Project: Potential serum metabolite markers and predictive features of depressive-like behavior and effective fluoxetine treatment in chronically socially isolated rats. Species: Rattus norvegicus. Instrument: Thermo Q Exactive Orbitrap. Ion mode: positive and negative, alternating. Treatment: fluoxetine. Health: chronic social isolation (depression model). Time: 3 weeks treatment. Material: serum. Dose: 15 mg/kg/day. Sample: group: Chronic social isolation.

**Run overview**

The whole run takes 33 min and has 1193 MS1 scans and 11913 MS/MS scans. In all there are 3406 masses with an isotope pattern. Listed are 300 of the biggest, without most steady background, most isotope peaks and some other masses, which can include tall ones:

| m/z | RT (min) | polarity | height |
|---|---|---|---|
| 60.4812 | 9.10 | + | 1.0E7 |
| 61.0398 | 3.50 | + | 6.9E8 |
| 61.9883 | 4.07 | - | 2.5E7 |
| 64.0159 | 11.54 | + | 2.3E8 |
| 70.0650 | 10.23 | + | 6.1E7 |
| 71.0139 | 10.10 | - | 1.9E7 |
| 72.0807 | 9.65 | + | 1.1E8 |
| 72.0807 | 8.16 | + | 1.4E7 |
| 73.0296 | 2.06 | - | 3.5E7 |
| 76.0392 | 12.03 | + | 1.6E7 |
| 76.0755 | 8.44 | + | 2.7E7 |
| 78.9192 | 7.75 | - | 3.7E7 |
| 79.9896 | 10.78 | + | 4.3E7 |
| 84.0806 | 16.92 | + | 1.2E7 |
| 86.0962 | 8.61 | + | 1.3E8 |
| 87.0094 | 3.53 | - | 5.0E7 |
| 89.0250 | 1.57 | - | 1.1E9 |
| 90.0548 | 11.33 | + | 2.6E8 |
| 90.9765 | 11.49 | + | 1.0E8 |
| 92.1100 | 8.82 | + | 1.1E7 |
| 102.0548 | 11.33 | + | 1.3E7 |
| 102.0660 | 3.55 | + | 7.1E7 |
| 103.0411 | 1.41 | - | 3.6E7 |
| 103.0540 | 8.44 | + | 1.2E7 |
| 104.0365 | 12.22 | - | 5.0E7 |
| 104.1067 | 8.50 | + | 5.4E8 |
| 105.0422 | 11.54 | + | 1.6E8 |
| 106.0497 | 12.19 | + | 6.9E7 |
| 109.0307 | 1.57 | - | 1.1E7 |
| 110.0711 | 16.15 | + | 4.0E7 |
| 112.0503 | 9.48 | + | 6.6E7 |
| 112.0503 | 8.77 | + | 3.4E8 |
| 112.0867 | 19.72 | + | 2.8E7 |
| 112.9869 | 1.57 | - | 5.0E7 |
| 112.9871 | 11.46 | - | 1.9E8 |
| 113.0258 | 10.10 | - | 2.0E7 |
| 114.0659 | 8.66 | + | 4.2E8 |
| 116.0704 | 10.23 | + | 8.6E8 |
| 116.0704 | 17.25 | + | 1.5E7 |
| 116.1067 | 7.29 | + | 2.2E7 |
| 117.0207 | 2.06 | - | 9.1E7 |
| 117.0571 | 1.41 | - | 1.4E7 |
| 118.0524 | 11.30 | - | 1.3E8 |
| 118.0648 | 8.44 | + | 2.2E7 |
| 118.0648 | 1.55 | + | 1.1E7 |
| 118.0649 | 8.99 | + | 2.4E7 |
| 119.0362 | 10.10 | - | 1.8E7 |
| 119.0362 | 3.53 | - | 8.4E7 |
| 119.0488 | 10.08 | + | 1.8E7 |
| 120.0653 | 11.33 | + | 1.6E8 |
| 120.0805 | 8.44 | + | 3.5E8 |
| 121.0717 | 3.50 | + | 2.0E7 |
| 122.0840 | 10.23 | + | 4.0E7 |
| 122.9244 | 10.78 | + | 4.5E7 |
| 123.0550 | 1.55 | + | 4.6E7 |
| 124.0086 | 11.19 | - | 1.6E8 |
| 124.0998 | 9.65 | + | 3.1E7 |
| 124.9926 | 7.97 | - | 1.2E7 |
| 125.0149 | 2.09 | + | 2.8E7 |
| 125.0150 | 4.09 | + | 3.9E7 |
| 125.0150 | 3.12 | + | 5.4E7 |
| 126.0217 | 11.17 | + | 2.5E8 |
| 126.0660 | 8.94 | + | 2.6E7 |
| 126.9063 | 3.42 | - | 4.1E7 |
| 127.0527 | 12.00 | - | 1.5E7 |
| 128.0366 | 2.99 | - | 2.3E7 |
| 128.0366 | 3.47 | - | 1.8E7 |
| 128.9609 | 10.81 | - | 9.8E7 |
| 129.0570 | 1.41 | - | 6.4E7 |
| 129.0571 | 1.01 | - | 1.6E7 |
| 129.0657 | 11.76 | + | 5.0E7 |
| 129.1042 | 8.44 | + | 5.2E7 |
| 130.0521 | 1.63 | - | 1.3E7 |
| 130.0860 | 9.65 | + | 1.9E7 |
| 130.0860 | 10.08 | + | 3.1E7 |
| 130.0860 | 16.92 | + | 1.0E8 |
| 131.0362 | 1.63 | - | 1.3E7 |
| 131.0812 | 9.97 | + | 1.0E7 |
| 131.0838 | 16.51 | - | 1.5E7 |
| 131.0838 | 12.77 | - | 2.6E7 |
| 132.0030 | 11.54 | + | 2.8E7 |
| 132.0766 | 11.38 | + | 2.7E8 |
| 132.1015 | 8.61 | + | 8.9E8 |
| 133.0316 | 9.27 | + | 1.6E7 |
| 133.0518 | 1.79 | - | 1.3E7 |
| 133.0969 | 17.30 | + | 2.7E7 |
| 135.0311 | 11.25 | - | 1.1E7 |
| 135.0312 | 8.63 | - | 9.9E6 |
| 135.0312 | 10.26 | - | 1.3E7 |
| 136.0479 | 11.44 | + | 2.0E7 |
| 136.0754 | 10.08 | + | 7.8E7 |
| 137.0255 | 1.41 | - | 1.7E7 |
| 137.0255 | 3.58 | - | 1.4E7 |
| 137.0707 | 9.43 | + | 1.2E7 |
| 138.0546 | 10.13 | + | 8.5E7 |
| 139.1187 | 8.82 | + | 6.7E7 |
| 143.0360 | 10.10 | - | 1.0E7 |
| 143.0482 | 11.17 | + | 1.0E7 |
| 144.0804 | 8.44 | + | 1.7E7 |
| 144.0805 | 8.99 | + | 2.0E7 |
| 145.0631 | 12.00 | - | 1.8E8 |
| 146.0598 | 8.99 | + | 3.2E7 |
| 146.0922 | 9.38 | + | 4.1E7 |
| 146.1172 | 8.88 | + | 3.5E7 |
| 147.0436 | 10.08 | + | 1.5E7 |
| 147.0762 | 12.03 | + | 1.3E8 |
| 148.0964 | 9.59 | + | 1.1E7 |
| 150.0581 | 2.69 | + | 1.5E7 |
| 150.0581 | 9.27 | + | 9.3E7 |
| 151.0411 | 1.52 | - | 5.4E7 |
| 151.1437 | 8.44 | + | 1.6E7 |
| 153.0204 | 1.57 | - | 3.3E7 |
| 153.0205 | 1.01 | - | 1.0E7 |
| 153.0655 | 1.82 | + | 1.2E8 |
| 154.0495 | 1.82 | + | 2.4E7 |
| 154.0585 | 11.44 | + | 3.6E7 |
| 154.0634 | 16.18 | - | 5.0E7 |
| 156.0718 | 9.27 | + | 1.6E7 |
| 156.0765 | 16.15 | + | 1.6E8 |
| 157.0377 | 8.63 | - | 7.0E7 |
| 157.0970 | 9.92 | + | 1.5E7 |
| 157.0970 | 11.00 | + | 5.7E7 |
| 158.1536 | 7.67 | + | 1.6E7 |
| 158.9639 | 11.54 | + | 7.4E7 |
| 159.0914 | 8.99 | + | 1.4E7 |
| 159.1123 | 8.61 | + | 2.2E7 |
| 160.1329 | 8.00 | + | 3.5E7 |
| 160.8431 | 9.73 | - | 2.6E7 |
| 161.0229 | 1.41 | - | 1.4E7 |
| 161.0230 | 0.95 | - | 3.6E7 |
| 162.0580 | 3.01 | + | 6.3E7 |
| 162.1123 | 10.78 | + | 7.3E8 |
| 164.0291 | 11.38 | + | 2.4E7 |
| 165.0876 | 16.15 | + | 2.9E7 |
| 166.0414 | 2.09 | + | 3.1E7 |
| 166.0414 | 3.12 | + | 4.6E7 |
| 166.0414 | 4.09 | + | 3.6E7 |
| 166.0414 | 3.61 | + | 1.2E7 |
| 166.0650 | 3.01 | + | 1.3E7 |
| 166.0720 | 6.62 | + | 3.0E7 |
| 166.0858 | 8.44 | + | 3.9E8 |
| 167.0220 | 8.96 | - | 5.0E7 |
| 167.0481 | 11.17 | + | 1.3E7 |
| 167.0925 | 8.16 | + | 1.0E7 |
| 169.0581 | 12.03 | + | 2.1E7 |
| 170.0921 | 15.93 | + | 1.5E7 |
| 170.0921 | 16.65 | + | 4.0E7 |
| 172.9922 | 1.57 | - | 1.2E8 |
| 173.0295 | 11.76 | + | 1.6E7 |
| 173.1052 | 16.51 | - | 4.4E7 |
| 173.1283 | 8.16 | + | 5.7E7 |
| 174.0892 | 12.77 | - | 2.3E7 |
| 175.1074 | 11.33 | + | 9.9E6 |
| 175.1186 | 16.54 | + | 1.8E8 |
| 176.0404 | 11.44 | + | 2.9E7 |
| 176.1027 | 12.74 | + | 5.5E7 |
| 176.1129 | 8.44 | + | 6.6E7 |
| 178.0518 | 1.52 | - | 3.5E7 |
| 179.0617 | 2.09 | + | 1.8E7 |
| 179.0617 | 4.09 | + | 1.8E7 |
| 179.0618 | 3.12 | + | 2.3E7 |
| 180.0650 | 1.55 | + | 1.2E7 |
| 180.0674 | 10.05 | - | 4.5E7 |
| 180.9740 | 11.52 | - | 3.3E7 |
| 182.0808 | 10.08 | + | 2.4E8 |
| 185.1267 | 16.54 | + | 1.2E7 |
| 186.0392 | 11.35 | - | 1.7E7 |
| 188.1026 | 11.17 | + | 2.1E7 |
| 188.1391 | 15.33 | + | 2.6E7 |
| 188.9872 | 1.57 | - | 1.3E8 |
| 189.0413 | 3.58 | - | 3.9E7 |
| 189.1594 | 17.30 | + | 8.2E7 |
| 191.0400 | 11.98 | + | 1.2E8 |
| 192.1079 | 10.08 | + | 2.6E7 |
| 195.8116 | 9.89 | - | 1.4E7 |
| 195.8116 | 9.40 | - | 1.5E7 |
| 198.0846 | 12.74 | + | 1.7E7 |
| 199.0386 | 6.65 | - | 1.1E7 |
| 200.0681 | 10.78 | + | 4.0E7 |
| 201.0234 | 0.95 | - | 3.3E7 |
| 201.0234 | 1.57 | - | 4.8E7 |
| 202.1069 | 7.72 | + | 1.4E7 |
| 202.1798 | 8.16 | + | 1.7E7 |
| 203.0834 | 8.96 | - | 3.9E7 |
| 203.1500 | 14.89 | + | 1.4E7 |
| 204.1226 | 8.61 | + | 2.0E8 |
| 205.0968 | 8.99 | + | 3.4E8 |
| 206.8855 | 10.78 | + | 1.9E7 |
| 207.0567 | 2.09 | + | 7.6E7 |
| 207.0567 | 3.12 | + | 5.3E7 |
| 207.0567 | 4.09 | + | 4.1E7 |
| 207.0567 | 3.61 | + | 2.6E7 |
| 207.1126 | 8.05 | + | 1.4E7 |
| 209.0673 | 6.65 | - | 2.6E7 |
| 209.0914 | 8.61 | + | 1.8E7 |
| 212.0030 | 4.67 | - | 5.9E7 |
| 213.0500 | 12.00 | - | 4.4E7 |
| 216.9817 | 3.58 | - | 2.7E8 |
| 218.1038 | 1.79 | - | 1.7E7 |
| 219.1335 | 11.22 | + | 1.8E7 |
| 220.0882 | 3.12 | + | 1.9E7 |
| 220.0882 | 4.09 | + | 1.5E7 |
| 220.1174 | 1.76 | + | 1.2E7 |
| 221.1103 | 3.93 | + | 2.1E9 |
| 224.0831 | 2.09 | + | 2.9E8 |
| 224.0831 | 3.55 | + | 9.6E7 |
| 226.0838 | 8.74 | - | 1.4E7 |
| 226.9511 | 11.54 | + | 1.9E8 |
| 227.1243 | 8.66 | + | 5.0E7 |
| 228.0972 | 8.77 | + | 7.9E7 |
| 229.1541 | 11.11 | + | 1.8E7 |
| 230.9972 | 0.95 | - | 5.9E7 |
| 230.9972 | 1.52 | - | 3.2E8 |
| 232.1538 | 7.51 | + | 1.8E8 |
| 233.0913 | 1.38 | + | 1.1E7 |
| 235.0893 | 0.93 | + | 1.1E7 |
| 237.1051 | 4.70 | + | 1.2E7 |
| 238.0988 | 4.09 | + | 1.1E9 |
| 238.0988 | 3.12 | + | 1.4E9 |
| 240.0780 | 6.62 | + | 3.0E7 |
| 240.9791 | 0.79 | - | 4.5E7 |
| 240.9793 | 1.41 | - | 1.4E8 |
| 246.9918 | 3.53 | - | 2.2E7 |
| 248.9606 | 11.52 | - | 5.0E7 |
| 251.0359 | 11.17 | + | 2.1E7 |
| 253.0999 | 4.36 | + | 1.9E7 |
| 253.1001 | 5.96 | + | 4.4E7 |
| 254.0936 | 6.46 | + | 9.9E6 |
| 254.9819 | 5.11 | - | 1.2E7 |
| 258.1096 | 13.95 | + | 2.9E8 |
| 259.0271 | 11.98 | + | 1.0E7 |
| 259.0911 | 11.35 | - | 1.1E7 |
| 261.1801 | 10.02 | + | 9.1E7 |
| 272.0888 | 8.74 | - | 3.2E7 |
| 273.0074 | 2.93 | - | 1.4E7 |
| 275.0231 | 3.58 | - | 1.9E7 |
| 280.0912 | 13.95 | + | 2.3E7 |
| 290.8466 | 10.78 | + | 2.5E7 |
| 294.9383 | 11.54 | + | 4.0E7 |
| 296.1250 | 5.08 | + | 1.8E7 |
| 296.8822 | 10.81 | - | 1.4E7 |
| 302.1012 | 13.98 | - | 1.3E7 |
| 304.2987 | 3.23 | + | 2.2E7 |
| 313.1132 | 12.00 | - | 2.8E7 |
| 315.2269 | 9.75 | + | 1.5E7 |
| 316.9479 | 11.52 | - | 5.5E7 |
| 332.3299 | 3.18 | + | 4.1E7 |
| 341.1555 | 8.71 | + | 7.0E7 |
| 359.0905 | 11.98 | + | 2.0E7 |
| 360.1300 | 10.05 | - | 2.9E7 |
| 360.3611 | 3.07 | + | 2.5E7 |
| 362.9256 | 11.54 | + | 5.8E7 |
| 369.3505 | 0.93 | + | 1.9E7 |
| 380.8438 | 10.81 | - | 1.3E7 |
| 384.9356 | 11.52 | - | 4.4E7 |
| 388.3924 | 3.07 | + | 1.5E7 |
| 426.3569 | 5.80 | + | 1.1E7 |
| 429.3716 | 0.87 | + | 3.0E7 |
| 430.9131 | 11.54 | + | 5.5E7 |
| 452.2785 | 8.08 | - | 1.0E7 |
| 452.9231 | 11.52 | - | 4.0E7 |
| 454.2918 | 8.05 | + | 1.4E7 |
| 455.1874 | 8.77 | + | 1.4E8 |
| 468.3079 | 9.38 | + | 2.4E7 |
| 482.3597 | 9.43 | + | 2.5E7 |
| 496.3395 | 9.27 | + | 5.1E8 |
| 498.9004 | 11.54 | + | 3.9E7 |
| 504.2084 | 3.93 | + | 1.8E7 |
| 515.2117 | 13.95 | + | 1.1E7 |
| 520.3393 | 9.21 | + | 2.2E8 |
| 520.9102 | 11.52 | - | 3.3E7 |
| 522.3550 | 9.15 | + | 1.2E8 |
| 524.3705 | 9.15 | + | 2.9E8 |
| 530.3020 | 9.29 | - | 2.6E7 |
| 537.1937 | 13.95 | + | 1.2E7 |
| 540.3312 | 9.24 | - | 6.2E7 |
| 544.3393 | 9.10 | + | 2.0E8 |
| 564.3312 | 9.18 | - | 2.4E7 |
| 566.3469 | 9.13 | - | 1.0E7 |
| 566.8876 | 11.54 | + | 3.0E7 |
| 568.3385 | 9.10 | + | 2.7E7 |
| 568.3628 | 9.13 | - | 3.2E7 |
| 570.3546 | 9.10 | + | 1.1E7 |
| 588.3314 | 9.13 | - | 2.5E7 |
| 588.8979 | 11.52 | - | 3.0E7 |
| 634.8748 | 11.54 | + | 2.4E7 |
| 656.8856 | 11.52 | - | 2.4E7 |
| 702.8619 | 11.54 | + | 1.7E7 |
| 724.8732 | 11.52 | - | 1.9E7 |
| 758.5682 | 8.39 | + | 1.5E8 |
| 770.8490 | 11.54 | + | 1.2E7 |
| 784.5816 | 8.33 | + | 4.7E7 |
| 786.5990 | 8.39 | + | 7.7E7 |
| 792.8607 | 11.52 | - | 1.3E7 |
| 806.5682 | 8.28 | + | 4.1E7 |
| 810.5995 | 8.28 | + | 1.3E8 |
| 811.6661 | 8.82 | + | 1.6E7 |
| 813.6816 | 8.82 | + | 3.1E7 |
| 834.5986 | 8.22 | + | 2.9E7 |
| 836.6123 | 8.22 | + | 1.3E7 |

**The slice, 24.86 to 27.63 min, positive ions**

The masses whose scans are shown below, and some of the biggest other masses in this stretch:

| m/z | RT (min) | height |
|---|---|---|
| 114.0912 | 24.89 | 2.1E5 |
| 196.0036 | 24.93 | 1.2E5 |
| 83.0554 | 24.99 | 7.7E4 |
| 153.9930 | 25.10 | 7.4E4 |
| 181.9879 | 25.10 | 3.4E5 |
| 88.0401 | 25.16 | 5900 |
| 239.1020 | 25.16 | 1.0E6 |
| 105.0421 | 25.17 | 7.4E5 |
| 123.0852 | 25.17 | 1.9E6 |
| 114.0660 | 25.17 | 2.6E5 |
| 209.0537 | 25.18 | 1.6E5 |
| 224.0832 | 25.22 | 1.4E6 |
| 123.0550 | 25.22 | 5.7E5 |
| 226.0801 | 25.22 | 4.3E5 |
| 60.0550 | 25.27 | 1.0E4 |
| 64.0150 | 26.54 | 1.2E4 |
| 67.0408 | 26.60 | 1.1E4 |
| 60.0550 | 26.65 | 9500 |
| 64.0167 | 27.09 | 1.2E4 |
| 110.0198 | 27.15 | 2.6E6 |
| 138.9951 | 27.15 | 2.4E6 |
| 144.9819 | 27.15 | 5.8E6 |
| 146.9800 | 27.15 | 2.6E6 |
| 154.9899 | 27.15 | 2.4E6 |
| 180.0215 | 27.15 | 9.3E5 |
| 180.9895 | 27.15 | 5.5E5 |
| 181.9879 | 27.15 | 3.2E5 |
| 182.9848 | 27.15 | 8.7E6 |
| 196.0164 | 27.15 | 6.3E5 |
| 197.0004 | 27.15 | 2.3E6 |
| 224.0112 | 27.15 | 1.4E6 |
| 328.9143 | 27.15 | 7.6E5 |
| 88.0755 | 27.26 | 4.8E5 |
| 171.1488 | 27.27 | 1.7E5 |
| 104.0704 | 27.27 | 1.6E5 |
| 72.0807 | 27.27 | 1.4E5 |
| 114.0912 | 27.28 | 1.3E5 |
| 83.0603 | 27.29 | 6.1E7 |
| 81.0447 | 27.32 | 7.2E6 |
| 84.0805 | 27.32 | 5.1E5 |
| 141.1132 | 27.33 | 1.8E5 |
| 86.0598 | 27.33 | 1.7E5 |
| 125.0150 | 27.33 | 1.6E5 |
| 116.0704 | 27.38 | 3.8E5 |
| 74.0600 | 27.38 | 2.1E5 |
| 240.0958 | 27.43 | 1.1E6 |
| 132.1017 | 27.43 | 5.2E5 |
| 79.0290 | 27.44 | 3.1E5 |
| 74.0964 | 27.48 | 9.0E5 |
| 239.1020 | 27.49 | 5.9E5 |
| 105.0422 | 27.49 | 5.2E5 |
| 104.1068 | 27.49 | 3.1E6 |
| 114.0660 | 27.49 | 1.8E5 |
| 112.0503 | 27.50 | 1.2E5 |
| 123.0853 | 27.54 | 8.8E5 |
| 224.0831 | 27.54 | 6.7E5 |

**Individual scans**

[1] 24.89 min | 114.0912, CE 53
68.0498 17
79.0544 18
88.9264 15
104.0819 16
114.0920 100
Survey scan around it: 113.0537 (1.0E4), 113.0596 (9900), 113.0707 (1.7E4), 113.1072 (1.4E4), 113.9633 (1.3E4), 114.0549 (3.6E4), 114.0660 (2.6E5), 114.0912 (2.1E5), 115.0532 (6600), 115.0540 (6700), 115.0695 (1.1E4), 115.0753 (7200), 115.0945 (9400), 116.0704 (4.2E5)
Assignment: Ion formula C6H12NO+; adduct and structure open.
Chance of each structure for C6H11NO [M+H]+: 8-oxa-3-azabicyclo[3.2.1]octane, C1CC2CNCC1O2 (0.12) | 7-oxabicyclo[2.2.1]heptan-2-amine, NC1CC2CCC1O2 (0.05) | 3-oxa-8-azabicyclo[3.2.1]octane, C1CC2COCC1N2 (0.04) | none of these (0.79)
Fragment ions: 68.0498 C4H6N+ loss of C2H6O | 79.0544 C6H7+ loss of H2O + NH3 | 114.0920 precursor

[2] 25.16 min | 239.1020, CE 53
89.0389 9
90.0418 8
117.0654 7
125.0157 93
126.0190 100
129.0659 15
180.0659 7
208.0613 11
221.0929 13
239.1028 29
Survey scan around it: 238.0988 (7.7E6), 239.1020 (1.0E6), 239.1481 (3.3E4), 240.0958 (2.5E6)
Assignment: Ion formula C13H17ClNO+; adduct and structure open. What was isolated is the M+1 isotope of that ion.

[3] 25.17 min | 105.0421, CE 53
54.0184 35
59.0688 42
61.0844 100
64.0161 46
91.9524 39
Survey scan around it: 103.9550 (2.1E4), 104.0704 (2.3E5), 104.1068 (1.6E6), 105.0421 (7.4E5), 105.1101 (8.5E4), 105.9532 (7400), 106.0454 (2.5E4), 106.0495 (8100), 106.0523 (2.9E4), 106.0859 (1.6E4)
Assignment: Ion formula C4H6N2Na+; adduct and structure open. Another ion of the same compound would help confirm this.

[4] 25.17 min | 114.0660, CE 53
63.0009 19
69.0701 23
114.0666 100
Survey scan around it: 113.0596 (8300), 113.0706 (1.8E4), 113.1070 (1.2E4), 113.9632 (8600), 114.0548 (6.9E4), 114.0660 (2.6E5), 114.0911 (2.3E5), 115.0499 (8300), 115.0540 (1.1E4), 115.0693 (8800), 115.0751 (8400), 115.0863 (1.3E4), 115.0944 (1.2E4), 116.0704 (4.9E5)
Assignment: Ion formula probably C4H8N3O+. This scan alone may not settle the call. The spectrum may be mixed.

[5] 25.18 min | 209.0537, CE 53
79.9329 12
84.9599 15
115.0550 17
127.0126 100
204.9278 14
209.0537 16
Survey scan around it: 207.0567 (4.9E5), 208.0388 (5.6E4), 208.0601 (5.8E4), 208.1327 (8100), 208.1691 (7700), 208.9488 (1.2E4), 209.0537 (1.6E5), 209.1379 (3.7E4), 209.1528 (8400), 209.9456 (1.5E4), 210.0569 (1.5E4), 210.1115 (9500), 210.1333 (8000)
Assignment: Ion formula C12H12ClO+; adduct and structure open. What was isolated is the M+2 isotope of that ion.

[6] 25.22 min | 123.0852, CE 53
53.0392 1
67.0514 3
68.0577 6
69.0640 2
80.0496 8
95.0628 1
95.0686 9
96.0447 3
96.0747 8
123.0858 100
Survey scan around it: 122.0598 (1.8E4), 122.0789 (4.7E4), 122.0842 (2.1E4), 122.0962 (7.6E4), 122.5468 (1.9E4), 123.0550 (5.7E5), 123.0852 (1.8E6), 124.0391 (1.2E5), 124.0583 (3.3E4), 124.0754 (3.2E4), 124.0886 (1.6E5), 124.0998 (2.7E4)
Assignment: Mass differences fit HCN to 96.0747.

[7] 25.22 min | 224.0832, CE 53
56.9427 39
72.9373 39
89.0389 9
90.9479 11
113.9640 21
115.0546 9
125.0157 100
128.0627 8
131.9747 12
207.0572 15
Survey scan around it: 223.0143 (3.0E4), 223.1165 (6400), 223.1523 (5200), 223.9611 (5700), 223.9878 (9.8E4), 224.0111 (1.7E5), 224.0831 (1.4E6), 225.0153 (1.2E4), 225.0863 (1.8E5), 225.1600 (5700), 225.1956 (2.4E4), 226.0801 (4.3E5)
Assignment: Ion formula C12H15ClNO+; adduct and structure open. Much of the strong signal is not assigned to this ion.

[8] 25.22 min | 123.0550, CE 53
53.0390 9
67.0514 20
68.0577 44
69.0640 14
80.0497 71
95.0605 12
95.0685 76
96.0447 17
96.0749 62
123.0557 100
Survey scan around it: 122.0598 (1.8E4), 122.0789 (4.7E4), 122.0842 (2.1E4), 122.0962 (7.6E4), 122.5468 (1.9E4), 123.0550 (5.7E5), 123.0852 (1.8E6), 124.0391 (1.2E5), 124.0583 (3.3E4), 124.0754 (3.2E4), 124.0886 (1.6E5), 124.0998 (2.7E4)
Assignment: Ion formula C6H7N2O+; adduct and structure open. The spectrum may be mixed.

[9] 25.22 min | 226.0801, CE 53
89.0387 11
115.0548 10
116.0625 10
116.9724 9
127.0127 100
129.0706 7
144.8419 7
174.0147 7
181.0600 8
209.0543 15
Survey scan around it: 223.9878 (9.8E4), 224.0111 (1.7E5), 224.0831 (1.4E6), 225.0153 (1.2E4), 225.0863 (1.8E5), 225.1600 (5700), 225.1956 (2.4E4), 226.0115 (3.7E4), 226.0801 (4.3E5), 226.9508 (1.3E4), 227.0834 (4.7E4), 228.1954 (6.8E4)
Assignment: Ion formula C12H15ClNO+; adduct and structure open. What was isolated is the M+2 isotope of that ion.

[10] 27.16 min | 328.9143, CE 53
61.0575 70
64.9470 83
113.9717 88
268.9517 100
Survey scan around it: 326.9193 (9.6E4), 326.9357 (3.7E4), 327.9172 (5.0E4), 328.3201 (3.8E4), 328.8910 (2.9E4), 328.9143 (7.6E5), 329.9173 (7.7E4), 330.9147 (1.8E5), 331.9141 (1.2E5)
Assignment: Likely inorganic or metal-containing ion.

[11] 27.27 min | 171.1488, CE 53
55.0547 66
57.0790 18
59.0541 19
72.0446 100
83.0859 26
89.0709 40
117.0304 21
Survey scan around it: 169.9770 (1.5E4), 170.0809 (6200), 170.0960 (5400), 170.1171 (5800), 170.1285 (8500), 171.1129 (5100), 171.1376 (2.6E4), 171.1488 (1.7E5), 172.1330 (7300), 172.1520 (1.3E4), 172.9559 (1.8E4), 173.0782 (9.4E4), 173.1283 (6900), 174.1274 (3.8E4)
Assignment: [M+H]+ of C9H18N2O; best candidate, uncertain: 3-Cyclohexyl-1,1-dimethylurea, CN(C)C(=O)NC1CCCCC1.
Chance of each structure for C9H18N2O [M+H]+: 3-Cyclohexyl-1,1-dimethylurea, CN(C)C(=O)NC1CCCCC1 (0.51) | none of these (0.49)
Fragment ions: 55.0547 C4H7+ loss of C5H12N2O | 72.0446 C3H6NO+ loss of C6H13N | 83.0859 C6H11+ loss of C3H8N2O | 89.0709 C3H9N2O+ loss of C6H10

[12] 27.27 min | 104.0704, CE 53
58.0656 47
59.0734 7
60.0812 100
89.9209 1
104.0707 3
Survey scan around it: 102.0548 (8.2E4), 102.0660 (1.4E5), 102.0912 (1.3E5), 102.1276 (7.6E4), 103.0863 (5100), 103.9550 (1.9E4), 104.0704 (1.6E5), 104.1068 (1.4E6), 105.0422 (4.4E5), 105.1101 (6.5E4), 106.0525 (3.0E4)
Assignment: C4H10NO2+; most likely C4H9NO2 as [M+H]+. No structure assigned. The spectrum may be mixed.
Fragment ions: 58.0656 C3H8N+ loss of CH2O2 | 60.0812 C3H10N+ loss of CO2 | 104.0707 precursor

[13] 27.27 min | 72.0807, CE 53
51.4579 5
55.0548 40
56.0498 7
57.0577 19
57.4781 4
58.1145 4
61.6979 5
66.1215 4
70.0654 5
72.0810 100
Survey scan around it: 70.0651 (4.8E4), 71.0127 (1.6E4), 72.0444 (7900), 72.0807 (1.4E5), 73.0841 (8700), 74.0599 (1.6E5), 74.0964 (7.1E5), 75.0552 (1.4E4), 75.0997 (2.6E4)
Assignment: Ion formula C4H10N+; adduct and structure open.
Fragment ions: 55.0548 C4H7+ loss of NH3 | 56.0498 C3H6N+ loss of CH4 | 72.0810 precursor

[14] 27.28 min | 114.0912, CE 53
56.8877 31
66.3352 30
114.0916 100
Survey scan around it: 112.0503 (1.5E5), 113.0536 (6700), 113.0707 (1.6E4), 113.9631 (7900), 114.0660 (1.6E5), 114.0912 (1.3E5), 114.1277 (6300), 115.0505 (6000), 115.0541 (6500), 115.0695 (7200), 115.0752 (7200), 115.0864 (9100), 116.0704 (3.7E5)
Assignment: Ion formula probably C6H12NO+. This scan alone may not settle the call. The spectrum may be mixed.

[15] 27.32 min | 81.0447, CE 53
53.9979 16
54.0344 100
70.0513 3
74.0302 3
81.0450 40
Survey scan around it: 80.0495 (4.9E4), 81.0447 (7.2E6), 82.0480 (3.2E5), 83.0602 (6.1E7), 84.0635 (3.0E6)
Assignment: C4H5N2+; most likely C4H4N2 as [M+H]+. No structure assigned.
Chance of each structure for C4H4N2 [M+H]+: Pyrimidine, c1cncnc1 (0.08) | Pyrazine, c1cnccn1 (0.08) | none of these (0.84)
Fragment ions: 54.0344 C3H4N+ loss of HCN | 81.0450 precursor

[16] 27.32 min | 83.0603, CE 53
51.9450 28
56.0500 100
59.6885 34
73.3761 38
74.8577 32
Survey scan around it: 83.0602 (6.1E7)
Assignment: Ion formula C4H7N2+; adduct and structure open. This scan alone may not settle the call. Much of the strong signal is not assigned to this ion.

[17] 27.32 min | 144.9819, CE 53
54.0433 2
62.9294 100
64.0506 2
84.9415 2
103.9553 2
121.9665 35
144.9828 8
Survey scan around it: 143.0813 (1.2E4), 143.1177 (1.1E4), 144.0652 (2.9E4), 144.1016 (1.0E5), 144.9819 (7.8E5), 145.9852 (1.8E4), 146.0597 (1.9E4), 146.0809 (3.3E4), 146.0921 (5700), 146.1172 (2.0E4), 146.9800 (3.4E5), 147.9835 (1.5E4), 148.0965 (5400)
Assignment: Likely inorganic or metal-containing ion.

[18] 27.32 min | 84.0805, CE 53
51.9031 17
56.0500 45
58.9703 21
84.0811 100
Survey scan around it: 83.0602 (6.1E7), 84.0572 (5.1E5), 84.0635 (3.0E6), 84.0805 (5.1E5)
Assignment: C5H10N+; most likely C5H9N as [M+H]+. No structure assigned. The spectrum may be mixed.
Chance of each structure for C5H9N [M+H]+: Pentanenitrile, CCCCC#N (0.33) | 2-Methylbutyronitrile, CCC(C)C#N (0.04) | none of these (0.63)
Fragment ions: 56.0500 C3H6N+ loss of C2H4 | 84.0811 precursor

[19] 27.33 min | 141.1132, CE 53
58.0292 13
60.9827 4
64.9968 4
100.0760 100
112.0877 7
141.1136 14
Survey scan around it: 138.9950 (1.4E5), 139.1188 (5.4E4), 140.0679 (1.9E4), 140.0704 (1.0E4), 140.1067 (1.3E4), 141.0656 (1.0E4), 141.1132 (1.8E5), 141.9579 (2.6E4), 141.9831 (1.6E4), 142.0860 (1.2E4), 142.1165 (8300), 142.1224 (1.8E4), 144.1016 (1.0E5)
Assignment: Ion formula probably C6H13N4+. Much of the strong signal is not assigned to this ion.

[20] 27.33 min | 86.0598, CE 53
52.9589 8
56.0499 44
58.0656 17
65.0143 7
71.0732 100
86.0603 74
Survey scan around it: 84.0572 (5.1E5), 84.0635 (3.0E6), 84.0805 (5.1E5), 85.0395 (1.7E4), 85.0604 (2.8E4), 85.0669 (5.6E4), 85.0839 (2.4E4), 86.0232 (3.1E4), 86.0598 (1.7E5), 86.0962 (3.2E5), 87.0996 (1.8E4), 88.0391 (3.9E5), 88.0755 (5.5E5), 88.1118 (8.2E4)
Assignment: C4H8NO+; most likely C4H7NO as [M+H]+. No structure assigned. The spectrum may be mixed.

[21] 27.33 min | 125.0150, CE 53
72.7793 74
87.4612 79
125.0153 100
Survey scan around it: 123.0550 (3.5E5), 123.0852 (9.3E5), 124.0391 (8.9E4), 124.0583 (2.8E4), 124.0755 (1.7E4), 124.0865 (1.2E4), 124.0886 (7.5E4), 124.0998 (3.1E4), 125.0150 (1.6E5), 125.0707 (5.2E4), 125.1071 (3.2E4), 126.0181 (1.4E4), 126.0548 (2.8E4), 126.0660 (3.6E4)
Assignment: Ion formula probably C7H6Cl+. May be an in-source fragment.

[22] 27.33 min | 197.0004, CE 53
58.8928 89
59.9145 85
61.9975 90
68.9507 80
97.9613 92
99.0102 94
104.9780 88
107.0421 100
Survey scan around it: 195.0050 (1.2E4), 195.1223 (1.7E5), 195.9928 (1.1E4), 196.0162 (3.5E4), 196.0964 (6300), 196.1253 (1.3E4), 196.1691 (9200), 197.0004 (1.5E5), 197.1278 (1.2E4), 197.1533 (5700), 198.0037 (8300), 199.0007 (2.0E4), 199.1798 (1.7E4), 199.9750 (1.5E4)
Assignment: Likely inorganic or metal-containing ion.

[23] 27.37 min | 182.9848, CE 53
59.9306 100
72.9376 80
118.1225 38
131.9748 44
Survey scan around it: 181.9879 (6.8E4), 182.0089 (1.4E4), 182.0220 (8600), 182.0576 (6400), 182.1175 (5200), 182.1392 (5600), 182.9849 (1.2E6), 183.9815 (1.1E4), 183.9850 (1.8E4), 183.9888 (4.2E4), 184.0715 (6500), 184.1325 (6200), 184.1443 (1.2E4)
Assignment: Likely inorganic or metal-containing ion.

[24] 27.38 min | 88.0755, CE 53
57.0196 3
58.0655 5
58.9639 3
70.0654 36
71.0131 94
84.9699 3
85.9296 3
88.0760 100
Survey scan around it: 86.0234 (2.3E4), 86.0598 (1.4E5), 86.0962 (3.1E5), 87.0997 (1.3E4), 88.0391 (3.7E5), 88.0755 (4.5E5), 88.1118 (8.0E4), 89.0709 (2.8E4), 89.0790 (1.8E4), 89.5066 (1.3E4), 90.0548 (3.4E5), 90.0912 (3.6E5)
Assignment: C4H10NO+; most likely C4H9NO as [M+H]+. No structure assigned. The spectrum may be mixed.

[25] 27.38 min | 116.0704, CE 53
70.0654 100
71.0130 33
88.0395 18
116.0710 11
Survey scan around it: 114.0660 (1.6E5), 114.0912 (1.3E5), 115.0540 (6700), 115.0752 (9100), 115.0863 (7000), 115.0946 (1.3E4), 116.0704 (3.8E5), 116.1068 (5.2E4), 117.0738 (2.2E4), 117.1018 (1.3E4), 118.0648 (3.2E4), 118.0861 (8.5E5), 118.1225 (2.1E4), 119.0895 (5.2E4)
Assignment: [M+H]+ of C5H9NO2; best candidate, uncertain: Proline, O=C(O)C1CCCN1. Likely class: Carboxylic acids and derivatives.
Chance of each structure for C5H9NO2 [M+H]+: Proline, O=C(O)C1CCCN1 (0.59) | none of these (0.41)
Fragment ions: 70.0654 C4H8N+ loss of CH2O2 | 71.0130 C3H3O2+ loss of C2H7N | 88.0395 C3H6NO2+ loss of C2H4 | 116.0710 precursor

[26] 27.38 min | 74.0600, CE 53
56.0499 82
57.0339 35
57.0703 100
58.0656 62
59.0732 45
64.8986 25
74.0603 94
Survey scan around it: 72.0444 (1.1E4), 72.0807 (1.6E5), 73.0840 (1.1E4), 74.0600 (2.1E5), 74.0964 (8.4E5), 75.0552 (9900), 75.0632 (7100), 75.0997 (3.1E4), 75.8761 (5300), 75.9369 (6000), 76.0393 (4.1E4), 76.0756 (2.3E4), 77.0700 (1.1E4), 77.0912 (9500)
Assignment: Ion formula probably C3H8NO+. The call may need more than this one scan. The spectrum may be mixed.

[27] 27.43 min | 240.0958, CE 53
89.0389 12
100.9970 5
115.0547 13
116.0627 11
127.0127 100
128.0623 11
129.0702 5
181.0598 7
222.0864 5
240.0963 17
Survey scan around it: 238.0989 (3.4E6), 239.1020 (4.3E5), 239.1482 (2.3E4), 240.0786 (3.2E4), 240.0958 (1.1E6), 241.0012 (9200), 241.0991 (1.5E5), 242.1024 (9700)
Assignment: Ion formula C13H17ClNO+; adduct and structure open. What was isolated is the M+2 isotope of that ion.

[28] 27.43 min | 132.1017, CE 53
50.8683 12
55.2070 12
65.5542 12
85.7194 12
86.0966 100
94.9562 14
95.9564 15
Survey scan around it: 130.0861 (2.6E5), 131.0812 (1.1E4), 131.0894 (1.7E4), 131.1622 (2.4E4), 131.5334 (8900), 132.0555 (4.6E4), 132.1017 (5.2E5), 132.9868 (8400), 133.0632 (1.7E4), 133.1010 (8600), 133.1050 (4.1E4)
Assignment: C6H14NO2+; most likely C6H13NO2 as [M+H]+. No structure assigned. Likely class: Carboxylic acids and derivatives.
Chance of each structure for C6H13NO2 [M+H]+: Isoleucine, CCC(C)C(N)C(=O)O (0.27) | Leucine, CC(C)CC(N)C(=O)O (0.06) | none of these (0.67)
Fragment ions: 86.0966 C5H12N+ loss of CH2O2

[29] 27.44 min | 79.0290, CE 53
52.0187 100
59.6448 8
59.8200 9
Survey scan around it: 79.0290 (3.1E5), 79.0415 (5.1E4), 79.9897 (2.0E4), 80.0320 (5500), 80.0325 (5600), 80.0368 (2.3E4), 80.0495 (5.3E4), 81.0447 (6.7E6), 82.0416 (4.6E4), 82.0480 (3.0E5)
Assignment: C4H3N2+; most likely C4H2N2 as [M+H]+. No structure assigned. This scan alone may not settle the call.
Chance of each structure for C4H2N2 [M+H]+: fumaronitrile, N#CC=CC#N (0.10) | 2,6-diazabicyclo[2.2.0]hexa-1(6),2,4-triene, c1nc2ncc1-2 (0.03) | none of these (0.87)
Fragment ions: 52.0187 C3H2N+ loss of HCN

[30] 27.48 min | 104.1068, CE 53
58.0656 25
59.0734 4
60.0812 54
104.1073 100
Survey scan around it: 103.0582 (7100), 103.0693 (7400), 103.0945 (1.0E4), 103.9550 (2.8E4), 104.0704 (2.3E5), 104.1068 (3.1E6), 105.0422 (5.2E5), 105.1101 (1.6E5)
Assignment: [M]+ of C5H14NO; best candidate, uncertain: Choline, C[N+](C)(C)CCO. Likely class: Organonitrogen compounds.
Chance of each structure for C5H14NO [M]+: Choline, C[N+](C)(C)CCO (0.67) | none of these (0.33)
Fragment ions: 58.0656 C3H8N+ loss of C2H6O | 60.0812 C3H10N+ loss of C2H4O | 104.1073 precursor

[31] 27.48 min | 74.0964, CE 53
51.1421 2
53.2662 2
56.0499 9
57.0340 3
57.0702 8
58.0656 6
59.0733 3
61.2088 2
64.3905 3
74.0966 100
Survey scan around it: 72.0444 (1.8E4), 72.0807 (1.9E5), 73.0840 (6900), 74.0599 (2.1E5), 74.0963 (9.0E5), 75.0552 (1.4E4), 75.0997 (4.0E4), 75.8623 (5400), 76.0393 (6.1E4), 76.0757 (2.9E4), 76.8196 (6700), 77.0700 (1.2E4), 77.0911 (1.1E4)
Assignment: Ion formula C4H12N+; adduct and structure open.

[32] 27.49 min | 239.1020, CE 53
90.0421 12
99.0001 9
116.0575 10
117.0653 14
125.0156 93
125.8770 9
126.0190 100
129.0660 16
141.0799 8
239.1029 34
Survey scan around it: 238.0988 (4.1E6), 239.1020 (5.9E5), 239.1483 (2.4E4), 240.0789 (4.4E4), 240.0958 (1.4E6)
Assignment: Ion formula C13H17ClNO+; adduct and structure open. What was isolated is the M+1 isotope of that ion.

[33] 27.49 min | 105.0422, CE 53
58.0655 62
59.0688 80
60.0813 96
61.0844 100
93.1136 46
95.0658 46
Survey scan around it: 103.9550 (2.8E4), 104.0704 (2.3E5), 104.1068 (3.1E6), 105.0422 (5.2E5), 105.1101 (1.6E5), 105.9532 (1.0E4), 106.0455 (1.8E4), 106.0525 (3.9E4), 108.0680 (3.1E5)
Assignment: Ion formula C4H6N2Na+; adduct and structure open. Another ion of the same compound would help confirm this. Much of the strong signal is not assigned to this ion.

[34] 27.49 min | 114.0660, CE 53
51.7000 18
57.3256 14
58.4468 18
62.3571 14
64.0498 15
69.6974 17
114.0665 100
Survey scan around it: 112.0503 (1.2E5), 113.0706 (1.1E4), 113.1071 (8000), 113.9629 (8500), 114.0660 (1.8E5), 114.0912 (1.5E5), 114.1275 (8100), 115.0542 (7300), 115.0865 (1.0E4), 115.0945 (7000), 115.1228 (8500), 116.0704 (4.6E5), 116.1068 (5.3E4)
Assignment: Ion formula C4H8N3O+; adduct and structure open. This scan alone may not settle the call.

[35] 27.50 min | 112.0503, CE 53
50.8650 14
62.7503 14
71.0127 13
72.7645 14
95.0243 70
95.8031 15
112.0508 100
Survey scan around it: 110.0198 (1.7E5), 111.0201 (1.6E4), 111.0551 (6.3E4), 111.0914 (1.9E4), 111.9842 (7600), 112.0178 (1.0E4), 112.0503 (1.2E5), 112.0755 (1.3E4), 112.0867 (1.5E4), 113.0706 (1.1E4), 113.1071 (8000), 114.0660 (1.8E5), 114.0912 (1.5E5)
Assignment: C4H6N3O+; most likely C4H5N3O as [M+H]+. No structure assigned. This scan alone may not settle the call.
Chance of each structure for C4H5N3O [M+H]+: Cytosine, N=c1ccnc(O)[nH]1 (0.25) | 1,4-dihydro-1,3,5-triazine-4-carbaldehyde, O=CC1N=CNC=N1 (0.03) | none of these (0.72)
Fragment ions: 95.0243 C4H3N2O+ loss of NH3 | 112.0508 precursor

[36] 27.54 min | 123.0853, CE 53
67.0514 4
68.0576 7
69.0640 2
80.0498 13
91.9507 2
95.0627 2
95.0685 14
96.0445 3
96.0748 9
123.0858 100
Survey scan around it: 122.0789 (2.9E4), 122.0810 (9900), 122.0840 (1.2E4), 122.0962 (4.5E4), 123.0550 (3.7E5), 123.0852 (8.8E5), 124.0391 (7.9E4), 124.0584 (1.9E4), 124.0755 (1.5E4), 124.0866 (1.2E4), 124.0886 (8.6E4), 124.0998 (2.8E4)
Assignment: Mass differences fit HCN to 96.0748.

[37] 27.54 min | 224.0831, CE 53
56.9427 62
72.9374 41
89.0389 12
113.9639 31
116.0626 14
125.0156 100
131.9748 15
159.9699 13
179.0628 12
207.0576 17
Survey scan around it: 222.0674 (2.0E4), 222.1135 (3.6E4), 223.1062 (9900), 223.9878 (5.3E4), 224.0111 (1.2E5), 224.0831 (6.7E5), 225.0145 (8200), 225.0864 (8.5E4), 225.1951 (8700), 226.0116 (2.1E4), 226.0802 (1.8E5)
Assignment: Ion formula C12H15ClNO+; adduct and structure open. Much of the strong signal is not assigned to this ion.

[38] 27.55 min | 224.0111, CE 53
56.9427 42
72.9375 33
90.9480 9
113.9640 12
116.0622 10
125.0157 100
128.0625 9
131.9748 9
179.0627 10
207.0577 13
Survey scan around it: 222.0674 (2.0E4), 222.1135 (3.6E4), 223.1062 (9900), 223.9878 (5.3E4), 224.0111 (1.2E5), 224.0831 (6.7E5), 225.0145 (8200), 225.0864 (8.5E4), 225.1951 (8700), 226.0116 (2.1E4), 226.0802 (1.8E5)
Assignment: No annotation. The spectrum may be mixed.

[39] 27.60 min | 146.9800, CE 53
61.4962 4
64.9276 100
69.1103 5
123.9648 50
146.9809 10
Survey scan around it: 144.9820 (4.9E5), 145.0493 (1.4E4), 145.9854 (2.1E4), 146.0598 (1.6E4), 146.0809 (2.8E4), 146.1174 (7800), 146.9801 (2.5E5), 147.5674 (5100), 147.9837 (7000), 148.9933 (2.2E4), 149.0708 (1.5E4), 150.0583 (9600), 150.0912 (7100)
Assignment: Likely inorganic or metal-containing ion.

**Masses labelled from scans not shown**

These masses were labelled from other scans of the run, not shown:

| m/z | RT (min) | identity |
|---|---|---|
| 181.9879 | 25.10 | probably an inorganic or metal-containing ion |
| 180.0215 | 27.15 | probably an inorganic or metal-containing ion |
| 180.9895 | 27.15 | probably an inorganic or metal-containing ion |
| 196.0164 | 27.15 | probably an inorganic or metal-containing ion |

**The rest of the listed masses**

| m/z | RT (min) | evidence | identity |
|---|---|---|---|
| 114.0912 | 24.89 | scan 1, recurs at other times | C6H12NO+ (perhaps background, or a peak's tail) |
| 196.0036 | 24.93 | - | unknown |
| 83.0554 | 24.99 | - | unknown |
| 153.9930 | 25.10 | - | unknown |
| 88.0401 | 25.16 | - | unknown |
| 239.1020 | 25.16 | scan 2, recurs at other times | perhaps an isotope peak of C13H17ClNO+ (perhaps background, or a peak's tail) |
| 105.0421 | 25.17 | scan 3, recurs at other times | probably C4H6N2Na+ (perhaps background, or a peak's tail) |
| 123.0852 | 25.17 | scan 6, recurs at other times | unknown (perhaps background, or a peak's tail) |
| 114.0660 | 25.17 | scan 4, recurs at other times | tentatively C4H8N3O+ (the spectrum may be mixed) (perhaps background, or a peak's tail) |
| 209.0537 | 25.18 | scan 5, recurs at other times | perhaps an isotope peak of C12H12ClO+ (perhaps background, or a peak's tail) |
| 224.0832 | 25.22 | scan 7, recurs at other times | probably C12H15ClNO+ (the spectrum may be mixed) (perhaps background, or a peak's tail) |
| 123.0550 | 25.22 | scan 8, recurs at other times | probably C6H7N2O+ (the spectrum may be mixed) (perhaps background, or a peak's tail) |
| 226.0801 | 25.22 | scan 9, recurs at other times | perhaps an isotope peak of C12H15ClNO+ (perhaps background, or a peak's tail) |
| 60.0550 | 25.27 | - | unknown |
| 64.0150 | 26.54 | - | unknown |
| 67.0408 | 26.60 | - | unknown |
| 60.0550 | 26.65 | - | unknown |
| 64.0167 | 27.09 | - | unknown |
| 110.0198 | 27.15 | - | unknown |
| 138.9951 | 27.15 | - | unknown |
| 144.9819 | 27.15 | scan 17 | probably an inorganic or metal-containing ion |
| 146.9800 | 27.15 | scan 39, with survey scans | probably an isotope peak of 144.9819 |
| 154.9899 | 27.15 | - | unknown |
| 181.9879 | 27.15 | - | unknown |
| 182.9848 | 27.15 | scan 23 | probably an inorganic or metal-containing ion |
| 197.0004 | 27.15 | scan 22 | probably an inorganic or metal-containing ion |
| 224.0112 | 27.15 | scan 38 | unknown |
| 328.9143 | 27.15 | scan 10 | probably an inorganic or metal-containing ion |
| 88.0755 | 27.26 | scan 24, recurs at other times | probably C4H9NO [M+H]+ (the spectrum may be mixed) (perhaps background, or a peak's tail) |
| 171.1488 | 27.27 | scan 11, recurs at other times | tentatively 3-Cyclohexyl-1,1-dimethylurea, C9H18N2O [M+H]+ (perhaps background, or a peak's tail) |
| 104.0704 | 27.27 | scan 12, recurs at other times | probably C4H9NO2 [M+H]+ (the spectrum may be mixed) (perhaps background, or a peak's tail) |
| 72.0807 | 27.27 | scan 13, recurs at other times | C4H10N+ (perhaps background, or a peak's tail) |
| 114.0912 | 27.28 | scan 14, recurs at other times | tentatively C6H12NO+ (the spectrum may be mixed) (perhaps background, or a peak's tail) |
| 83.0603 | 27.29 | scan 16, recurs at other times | probably C4H7N2+ (the spectrum may be mixed) (perhaps background, or a peak's tail) |
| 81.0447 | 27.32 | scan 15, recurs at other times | probably C4H4N2 [M+H]+ (perhaps background, or a peak's tail) |
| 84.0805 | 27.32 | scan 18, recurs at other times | probably C5H9N [M+H]+ (the spectrum may be mixed) (perhaps background, or a peak's tail) |
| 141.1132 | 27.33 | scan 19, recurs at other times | tentatively C6H13N4+ (the spectrum may be mixed) (perhaps background, or a peak's tail) |
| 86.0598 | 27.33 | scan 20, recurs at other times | probably C4H7NO [M+H]+ (the spectrum may be mixed) (perhaps background, or a peak's tail) |
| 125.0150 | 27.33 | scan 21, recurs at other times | tentatively C7H6Cl+ (perhaps background, or a peak's tail) |
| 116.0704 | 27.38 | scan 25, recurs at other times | tentatively Proline, C5H9NO2 [M+H]+ (perhaps background, or a peak's tail) |
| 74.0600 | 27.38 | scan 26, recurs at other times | tentatively C3H8NO+ (the spectrum may be mixed) (perhaps background, or a peak's tail) |
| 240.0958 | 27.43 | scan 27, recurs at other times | perhaps an isotope peak of C13H17ClNO+ (perhaps background, or a peak's tail) |
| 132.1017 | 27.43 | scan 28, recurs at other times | probably C6H13NO2 [M+H]+ (perhaps background, or a peak's tail) |
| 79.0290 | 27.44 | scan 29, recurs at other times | probably C4H2N2 [M+H]+ (perhaps background, or a peak's tail) |
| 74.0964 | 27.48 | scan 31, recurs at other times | probably C4H12N+ (perhaps background, or a peak's tail) |
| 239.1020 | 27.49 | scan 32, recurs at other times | perhaps an isotope peak of C13H17ClNO+ (perhaps background, or a peak's tail) |
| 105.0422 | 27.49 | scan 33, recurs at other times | probably C4H6N2Na+ (the spectrum may be mixed) (perhaps background, or a peak's tail) |
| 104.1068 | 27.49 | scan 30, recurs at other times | tentatively Choline, C5H14NO [M]+ (perhaps background, or a peak's tail) |
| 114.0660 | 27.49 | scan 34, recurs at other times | probably C4H8N3O+ (perhaps background, or a peak's tail) |
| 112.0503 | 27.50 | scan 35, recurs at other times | probably C4H5N3O [M+H]+ (perhaps background, or a peak's tail) |
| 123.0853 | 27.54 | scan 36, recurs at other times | unknown (perhaps background, or a peak's tail) |
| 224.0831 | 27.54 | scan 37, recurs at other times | probably C12H15ClNO+ (the spectrum may be mixed) (perhaps background, or a peak's tail) |